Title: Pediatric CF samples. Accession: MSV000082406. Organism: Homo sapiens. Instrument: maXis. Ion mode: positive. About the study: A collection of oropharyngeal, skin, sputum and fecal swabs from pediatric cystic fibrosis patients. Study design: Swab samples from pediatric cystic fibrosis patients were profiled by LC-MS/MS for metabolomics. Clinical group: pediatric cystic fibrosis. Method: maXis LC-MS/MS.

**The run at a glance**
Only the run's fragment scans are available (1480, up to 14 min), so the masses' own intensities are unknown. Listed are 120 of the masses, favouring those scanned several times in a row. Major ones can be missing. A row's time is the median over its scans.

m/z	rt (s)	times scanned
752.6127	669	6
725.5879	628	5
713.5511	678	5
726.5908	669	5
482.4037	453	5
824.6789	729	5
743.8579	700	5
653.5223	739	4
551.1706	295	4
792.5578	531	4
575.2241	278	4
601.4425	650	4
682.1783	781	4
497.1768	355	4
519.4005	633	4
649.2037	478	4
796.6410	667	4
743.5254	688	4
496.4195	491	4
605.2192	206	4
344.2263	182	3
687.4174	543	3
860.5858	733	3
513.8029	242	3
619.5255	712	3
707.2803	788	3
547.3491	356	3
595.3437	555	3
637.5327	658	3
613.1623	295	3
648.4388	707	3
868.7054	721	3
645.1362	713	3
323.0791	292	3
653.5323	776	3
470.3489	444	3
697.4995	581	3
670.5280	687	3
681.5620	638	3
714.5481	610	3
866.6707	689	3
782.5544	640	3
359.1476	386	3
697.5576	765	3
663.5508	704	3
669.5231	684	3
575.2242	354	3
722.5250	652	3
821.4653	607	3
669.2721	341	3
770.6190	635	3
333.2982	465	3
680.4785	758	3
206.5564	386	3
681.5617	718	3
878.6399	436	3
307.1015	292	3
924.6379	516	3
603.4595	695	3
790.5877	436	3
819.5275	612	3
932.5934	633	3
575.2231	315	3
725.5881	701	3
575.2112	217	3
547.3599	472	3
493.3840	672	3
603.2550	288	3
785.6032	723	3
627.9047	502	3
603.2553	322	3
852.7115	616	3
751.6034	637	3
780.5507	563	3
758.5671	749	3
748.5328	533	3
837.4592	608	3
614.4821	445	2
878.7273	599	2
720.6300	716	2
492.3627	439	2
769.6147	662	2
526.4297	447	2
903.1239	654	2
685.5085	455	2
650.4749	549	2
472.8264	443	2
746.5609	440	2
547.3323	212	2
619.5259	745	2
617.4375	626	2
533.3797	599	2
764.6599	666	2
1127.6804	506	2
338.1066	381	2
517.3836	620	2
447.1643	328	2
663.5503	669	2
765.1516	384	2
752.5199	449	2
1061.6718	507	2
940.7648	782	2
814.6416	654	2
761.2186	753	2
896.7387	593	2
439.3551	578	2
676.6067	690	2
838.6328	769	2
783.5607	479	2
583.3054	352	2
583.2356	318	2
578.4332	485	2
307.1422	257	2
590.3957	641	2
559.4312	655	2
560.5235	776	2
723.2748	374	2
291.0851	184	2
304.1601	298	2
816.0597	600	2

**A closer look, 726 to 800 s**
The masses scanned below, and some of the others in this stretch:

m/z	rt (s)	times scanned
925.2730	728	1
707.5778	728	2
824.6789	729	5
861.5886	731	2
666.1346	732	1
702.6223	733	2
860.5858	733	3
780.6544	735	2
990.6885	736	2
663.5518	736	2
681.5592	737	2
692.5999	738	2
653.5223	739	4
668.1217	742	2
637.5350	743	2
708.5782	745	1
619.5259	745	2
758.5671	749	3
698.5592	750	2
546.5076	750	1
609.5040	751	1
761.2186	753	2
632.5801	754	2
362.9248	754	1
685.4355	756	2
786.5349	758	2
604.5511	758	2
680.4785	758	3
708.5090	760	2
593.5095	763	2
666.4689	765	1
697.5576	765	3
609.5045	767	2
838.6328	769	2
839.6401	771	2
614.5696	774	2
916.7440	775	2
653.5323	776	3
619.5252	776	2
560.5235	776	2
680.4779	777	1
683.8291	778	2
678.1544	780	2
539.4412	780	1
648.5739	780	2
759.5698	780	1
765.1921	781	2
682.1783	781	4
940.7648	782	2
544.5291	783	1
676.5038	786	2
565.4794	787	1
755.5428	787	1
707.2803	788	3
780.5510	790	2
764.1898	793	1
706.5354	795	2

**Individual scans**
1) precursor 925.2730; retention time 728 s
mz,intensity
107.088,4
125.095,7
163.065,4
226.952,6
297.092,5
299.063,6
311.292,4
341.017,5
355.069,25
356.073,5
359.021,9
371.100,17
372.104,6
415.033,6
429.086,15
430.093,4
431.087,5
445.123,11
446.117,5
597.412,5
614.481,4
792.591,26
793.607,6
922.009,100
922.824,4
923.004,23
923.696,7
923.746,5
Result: Likely siloxane background ion. This scan alone may not settle the call. (p = 0.93)

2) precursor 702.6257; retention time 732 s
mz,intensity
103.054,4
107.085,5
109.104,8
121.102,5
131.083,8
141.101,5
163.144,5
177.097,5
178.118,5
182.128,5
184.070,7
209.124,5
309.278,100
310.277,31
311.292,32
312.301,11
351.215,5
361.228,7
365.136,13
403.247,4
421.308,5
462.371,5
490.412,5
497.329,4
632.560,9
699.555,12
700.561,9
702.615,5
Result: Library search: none. Formula: undetermined. Small ions: 163.144 C7H19N2O2+, 121.102 C9H13+, 107.085 C8H11+.

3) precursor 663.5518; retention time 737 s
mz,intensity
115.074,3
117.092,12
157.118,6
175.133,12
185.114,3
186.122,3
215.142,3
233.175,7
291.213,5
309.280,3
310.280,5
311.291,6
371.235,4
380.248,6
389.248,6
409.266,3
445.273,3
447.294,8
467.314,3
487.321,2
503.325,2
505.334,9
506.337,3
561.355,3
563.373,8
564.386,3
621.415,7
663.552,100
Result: Ion formula probably C41H75O6+. This scan alone may not settle the call.

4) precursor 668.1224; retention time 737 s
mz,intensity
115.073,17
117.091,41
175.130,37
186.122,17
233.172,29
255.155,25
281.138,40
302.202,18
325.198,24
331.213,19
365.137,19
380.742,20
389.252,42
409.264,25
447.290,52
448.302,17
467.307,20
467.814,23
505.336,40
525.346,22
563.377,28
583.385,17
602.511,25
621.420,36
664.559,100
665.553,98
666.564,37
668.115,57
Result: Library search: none. Formula: undetermined. Small ions: 117.091 C6H13O2+.

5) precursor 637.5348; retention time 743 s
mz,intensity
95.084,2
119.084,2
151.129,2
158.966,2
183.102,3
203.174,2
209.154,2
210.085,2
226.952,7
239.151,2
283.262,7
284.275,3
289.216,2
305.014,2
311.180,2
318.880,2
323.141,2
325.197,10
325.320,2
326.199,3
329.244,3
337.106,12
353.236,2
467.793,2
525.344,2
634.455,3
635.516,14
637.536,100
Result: Ion formula probably C39H73O6+. This scan alone may not settle the call.

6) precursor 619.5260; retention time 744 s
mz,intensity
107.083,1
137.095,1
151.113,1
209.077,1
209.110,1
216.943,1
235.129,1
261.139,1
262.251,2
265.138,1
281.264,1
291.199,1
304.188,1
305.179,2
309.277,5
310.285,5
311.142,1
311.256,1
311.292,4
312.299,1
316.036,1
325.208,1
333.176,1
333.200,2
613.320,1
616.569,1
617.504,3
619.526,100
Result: Ion formula probably C39H71O5+. This scan alone may not settle the call.

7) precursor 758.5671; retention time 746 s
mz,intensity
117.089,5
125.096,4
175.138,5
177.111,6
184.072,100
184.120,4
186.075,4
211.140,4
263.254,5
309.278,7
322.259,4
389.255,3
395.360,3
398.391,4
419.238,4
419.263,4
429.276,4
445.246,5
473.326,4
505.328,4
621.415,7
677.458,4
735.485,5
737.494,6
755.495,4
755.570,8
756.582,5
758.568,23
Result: Level 3: PC 34:2 | C42H80NO8P | [M+H]+.
Peak formulas, by exact mass:
  758.568 = C42H81NO8P+ precursor
  309.278 = C20H37O2+
  184.072 = C5H15NO4P+

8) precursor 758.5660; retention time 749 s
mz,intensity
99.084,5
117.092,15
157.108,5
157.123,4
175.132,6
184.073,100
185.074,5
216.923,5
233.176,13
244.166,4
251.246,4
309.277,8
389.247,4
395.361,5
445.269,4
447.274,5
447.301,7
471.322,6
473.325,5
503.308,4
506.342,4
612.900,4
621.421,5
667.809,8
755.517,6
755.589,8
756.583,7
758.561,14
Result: [M+H]+ of PC 34:2, C42H80NO8P (rule-based lipid annotation). Sum composition; the individual chains are not resolved.
Peak formulas, by exact mass:
  758.561 = C42H81NO8P+ precursor
  471.322 = C26H48O5P+
  445.269 = C23H42O6P+
  389.247 = C27H33O2+
  309.277 = C20H37O2+
  233.176 = C15H23NO+•
  184.073 = C5H15NO4P+
  175.132 = C9H19O3+
  157.123 = C9H17O2+

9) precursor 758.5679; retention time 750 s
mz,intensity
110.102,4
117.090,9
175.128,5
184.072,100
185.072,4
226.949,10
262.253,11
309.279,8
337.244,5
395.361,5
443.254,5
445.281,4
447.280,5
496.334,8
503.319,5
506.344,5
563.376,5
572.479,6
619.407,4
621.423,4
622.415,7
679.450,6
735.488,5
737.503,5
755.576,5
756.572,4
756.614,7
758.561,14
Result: Fragments are those of a phosphatidylcholine. Mass fits PC 34:2, C42H80NO8P, as [M+H]+.
Peak formulas, by exact mass:
  758.561 = C42H81NO8P+ precursor
  572.479 = C33H67NO4P+
  443.254 = C23H40O6P+
  309.279 = C20H37O2+
  262.253 = C18H32N+
  184.072 = C5H15NO4P+
  117.090 = C6H13O2+

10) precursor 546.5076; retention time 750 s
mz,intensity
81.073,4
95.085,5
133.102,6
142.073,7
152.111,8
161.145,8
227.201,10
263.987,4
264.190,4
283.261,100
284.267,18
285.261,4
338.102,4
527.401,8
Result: C32H68NO5+; most likely C32H64O5 as [M+NH4]+. No structure assigned. This scan alone may not settle the call. (p = 0.85).
Chance of each structure for C32H64O5 [M+NH4]+:
  2-[2-(2-decoxyethoxy)ethoxy]ethyl hexadecanoate, CCCCCCCCCCCCCCCC(=O)OCCOCCOCCOCCCCCCCCCC: 0.38
  other: 0.62
Peak formulas, by exact mass:
  283.261 = C18H35O2+
  95.085 = C7H11+

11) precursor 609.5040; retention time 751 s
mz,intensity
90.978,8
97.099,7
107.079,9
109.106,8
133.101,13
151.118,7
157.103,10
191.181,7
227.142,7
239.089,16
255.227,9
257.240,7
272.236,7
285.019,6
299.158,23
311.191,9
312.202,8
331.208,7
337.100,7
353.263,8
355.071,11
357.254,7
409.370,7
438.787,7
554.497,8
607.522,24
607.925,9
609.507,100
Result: Ion formula probably C37H69O6+. This scan alone may not settle the call.

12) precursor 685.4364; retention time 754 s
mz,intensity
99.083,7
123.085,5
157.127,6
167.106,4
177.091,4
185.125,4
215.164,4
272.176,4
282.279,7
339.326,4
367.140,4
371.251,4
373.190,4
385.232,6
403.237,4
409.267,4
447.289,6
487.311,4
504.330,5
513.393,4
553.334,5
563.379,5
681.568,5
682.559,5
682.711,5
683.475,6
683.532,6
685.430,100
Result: Ion formula probably C42H63NaO4P+. This ion alone may not settle the call.

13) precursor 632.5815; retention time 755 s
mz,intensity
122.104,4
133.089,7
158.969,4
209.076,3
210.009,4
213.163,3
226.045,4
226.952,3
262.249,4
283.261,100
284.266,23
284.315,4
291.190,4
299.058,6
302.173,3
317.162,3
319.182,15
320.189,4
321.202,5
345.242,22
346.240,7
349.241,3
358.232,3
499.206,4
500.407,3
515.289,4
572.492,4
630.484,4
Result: [M+NH4]+ of C37H74O6; a weak lead is CCCCCCCCCCCCCCCC(=O)OCCOCCOCCOCCOCCCCCCCCCCCCC or something close to it. This scan alone may not settle the call. (p = 0.51).
Chance of each structure for C37H74O6 [M+NH4]+:
  CCCCCCCCCCCCCCCC(=O)OCCOCCOCCOCCOCCCCCCCCCCCCC: 0.36
  other: 0.64
Peak formulas, by exact mass:
  283.261 = C18H35O2+

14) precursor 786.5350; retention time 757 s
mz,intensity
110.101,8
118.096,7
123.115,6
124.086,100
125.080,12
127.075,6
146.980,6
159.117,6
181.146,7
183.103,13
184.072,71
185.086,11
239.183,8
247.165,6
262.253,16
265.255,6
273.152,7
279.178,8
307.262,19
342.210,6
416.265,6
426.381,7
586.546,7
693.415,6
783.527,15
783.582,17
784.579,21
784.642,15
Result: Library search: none. Formula: undetermined. Small ions: 159.117 C12H15+, 127.075 C7H11O2+, 124.086 C6H10N3+.

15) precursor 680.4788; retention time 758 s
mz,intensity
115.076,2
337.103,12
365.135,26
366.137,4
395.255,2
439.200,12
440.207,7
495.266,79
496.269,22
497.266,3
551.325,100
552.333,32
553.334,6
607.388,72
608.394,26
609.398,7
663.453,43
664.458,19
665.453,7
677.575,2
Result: Likely Tris(2,4-di-tert-butylphenyl)phosphate, CC(C)(C)c1ccc(OP(=O)(Oc2ccc(C(C)(C)C)cc2C(C)(C)C)Oc2ccc(C(C)(C)C)cc2C(C)(C)C)c(C(C)(C)C)c1 (C42H63O4P, [M+NH4]+). (p = 0.80).
Chance of each structure for C42H63O4P [M+NH4]+:
  Tris(2,4-di-tert-butylphenyl)phosphate, CC(C)(C)c1ccc(OP(=O)(Oc2ccc(C(C)(C)C)cc2C(C)(C)C)Oc2ccc(C(C)(C)C)cc2C(C)(C)C)c(C(C)(C)C)c1: 0.80
  other: 0.20
Peak formulas, by exact mass:
  663.453 = C42H64O4P+ (loss of NH3)
  607.388 = C38H56O4P+ (loss of C4H11N)
  552.333 = C34H49O4P+•
  551.325 = C34H48O4P+
  495.266 = C30H40O4P+
  439.200 = C26H32O4P+

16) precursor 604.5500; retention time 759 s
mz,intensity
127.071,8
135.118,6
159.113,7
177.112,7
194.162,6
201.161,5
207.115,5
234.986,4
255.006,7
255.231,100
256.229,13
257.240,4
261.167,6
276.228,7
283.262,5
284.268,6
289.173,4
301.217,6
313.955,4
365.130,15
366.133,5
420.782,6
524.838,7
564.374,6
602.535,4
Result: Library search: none. Formula candidates: C35H74NO6+, score 0.20.

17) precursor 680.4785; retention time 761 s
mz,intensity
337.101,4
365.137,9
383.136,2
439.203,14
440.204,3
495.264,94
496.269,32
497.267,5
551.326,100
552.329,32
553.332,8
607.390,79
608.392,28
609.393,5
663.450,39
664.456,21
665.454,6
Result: Likely Tris(2,4-di-tert-butylphenyl)phosphate, CC(C)(C)c1ccc(OP(=O)(Oc2ccc(C(C)(C)C)cc2C(C)(C)C)Oc2ccc(C(C)(C)C)cc2C(C)(C)C)c(C(C)(C)C)c1 (C42H63O4P, [M+NH4]+). (p = 0.80). Likely class: Organic phosphoric acids and derivatives.
Chance of each structure for C42H63O4P [M+NH4]+:
  Tris(2,4-di-tert-butylphenyl)phosphate, CC(C)(C)c1ccc(OP(=O)(Oc2ccc(C(C)(C)C)cc2C(C)(C)C)Oc2ccc(C(C)(C)C)cc2C(C)(C)C)c(C(C)(C)C)c1: 0.80
  other: 0.20
Peak formulas, by exact mass:
  663.450 = C42H64O4P+ (loss of NH3)
  607.390 = C38H56O4P+ (loss of C4H11N)
  551.326 = C34H48O4P+
  495.264 = C30H40O4P+
  439.203 = C26H32O4P+

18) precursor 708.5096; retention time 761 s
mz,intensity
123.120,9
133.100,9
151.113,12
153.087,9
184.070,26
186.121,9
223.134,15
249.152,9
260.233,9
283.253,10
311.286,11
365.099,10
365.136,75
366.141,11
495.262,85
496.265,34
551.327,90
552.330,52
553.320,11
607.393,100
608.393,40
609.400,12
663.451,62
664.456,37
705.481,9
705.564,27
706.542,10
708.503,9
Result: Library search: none. Formula: undetermined. Mass differences fit C2H7N to 663.451. Small ions: 133.100 C10H13+.

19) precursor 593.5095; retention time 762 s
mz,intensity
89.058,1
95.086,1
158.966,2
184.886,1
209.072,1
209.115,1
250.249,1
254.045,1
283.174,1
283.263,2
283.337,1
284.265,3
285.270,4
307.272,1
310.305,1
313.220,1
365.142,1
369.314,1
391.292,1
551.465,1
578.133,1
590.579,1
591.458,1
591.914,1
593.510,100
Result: Ion formula probably C35H70NaO5+. This ion alone may not settle the call.

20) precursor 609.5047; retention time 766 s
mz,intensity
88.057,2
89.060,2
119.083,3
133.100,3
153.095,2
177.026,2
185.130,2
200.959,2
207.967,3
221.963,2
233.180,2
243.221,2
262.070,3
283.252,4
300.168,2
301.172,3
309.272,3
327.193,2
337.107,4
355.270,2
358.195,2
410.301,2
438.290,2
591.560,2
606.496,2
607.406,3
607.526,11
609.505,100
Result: Ion formula probably C37H69O6+. This scan alone may not settle the call.

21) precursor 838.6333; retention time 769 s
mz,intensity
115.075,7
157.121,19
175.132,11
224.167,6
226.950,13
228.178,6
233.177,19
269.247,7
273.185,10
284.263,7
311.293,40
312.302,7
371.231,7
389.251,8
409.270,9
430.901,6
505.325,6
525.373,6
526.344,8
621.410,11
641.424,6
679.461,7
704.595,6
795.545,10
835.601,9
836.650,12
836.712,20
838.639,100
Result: Tentatively the lipid HexCer 40:1;O4 (C46H89NO10, [M+Na]+). This ion alone may not settle the call. (p = 0.67).
Peak formulas, by exact mass:
  838.639 = C46H89NNaO10+ precursor
  641.424 = C33H62NaO10+
  525.373 = C28H54NaO7+
  371.231 = C19H33NO6+•
  311.293 = C20H39O2+
  273.185 = C18H25O2+
  269.247 = C17H33O2+
  233.177 = C15H23NO+•
  175.132 = C9H19O3+
  115.075 = C6H11O2+

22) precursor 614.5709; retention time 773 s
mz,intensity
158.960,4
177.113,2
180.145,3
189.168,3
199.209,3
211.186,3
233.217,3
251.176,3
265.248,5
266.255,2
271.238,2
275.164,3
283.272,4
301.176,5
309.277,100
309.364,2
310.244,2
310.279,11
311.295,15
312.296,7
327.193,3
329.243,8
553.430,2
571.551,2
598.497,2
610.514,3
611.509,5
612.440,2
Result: C37H76NO5+; most likely C37H72O5 as [M+NH4]+. No structure assigned. (p = 0.77).
Peak formulas, by exact mass:
  311.295 = C20H39O2+
  309.277 = C20H37O2+

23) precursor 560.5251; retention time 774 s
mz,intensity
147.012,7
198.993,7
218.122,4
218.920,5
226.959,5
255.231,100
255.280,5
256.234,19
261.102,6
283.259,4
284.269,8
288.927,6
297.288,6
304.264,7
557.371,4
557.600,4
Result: C33H70NO5+; most likely C33H66O5 as [M+NH4]+. No structure assigned. This scan alone may not settle the call. (p = 0.82).
Peak formulas, by exact mass:
  304.264 = C20H34NO+
  255.231 = C16H31O2+

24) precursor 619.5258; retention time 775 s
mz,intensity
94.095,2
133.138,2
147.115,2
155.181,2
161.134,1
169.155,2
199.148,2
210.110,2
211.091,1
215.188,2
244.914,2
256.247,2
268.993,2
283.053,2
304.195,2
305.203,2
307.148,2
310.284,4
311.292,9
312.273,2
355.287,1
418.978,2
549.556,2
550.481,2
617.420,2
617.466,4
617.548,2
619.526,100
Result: Elutes with scan 22, and together they fit one molecule, C37H72O5, as [M+NH4]+ there and [M+Na]+ here. Going by this scan only: Ion formula probably C39H71O5+. This scan alone may not settle the call.

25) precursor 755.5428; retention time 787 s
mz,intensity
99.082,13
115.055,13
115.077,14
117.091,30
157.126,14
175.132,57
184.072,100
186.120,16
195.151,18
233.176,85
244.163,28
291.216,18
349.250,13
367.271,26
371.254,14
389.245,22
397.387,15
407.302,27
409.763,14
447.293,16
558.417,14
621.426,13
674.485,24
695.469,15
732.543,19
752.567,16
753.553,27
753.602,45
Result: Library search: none. Formula: undetermined. Small ions: 117.091 C6H13O2+, 115.055 C9H7+.

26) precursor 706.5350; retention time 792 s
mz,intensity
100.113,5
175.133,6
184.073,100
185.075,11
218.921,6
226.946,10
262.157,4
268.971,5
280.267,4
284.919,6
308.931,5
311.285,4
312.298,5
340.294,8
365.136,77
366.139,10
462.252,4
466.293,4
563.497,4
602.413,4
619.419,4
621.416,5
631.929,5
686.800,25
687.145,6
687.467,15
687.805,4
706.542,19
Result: Lipid: PC 30:0 (C38H76NO8P, [M+H]+).
Peak formulas, by exact mass:
  706.542 = C38H77NO8P+ precursor
  466.293 = C22H45NO7P+
  262.157 = C19H20N+
  184.073 = C5H15NO4P+
  175.133 = C9H19O3+
  100.113 = C6H14N+

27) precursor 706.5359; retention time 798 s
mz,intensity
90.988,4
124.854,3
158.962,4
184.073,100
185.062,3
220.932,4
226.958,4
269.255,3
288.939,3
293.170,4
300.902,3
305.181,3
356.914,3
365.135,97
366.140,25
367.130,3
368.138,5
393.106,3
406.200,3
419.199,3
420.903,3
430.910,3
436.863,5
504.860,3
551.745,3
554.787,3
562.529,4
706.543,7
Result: Level 3: PC 30:0 | C38H76NO8P | [M+H]+.
Peak formulas, by exact mass:
  706.543 = C38H77NO8P+ precursor
  365.135 = C15H26O8P+
  184.073 = C5H15NO4P+

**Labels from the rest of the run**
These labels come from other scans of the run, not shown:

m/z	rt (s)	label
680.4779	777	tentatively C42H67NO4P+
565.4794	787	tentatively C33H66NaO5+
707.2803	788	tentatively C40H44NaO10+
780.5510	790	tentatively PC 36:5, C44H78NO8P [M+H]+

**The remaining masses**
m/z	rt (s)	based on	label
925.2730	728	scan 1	probably a siloxane background ion
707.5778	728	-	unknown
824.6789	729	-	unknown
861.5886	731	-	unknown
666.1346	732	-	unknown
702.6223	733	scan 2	unknown
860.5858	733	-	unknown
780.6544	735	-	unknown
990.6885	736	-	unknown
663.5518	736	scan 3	tentatively C41H75O6+
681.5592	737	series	probably an ethoxylated polymer, in a series 44.026 Da apart in neutral mass
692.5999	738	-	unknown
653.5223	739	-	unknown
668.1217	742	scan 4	unknown
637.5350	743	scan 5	tentatively C39H73O6+, in a PEG-type series, so probably a contaminant
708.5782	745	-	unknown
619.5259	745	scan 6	tentatively C39H71O5+
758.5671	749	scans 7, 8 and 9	PC 34:2, C42H80NO8P [M+H]+
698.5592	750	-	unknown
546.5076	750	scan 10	probably C32H64O5 [M+NH4]+
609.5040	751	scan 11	tentatively C37H69O6+
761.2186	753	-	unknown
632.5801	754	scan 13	tentatively CCCCCCCCCCCCCCCC(=O)OCCOCCOCCOCCOCCCCCCCCCCCCC or an isomer, C37H74O6 [M+NH4]+, usually a lab contaminant
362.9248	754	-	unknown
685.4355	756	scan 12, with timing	probably [M+Na]+ of the molecule that gives 680.4785 (likely Tris(2,4-di-tert-butylphenyl)phosphate), usually a lab contaminant
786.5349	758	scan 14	unknown
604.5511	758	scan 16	unknown
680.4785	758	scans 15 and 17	likely Tris(2,4-di-tert-butylphenyl)phosphate, C42H63O4P [M+NH4]+, usually a lab contaminant
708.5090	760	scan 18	unknown
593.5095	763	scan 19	tentatively C35H70NaO5+, in a PEG-type series, so probably a contaminant
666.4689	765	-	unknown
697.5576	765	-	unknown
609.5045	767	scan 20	tentatively C37H69O6+
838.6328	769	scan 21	tentatively HexCer 40:1;O4, C46H89NO10 [M+Na]+
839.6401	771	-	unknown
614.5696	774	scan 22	probably C37H72O5 [M+NH4]+
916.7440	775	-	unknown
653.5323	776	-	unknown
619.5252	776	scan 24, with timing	tentatively C39H71O5+, though it may just be [M+Na]+ of the molecule that gives 614.5696 (C37H72O5)
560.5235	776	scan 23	probably C33H66O5 [M+NH4]+
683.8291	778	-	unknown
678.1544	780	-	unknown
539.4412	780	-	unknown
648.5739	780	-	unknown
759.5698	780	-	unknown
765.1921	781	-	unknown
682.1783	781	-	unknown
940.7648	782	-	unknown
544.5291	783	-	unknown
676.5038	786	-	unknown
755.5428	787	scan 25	unknown
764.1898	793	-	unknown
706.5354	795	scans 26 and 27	PC 30:0, C38H76NO8P [M+H]+

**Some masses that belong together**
- At 758 s, 2 masses probably come from one molecule, likely Tris(2,4-di-tert-butylphenyl)phosphate (C42H63O4P), usually a lab contaminant: 680.4785 [M+NH4]+ and 685.4355 [M+Na]+.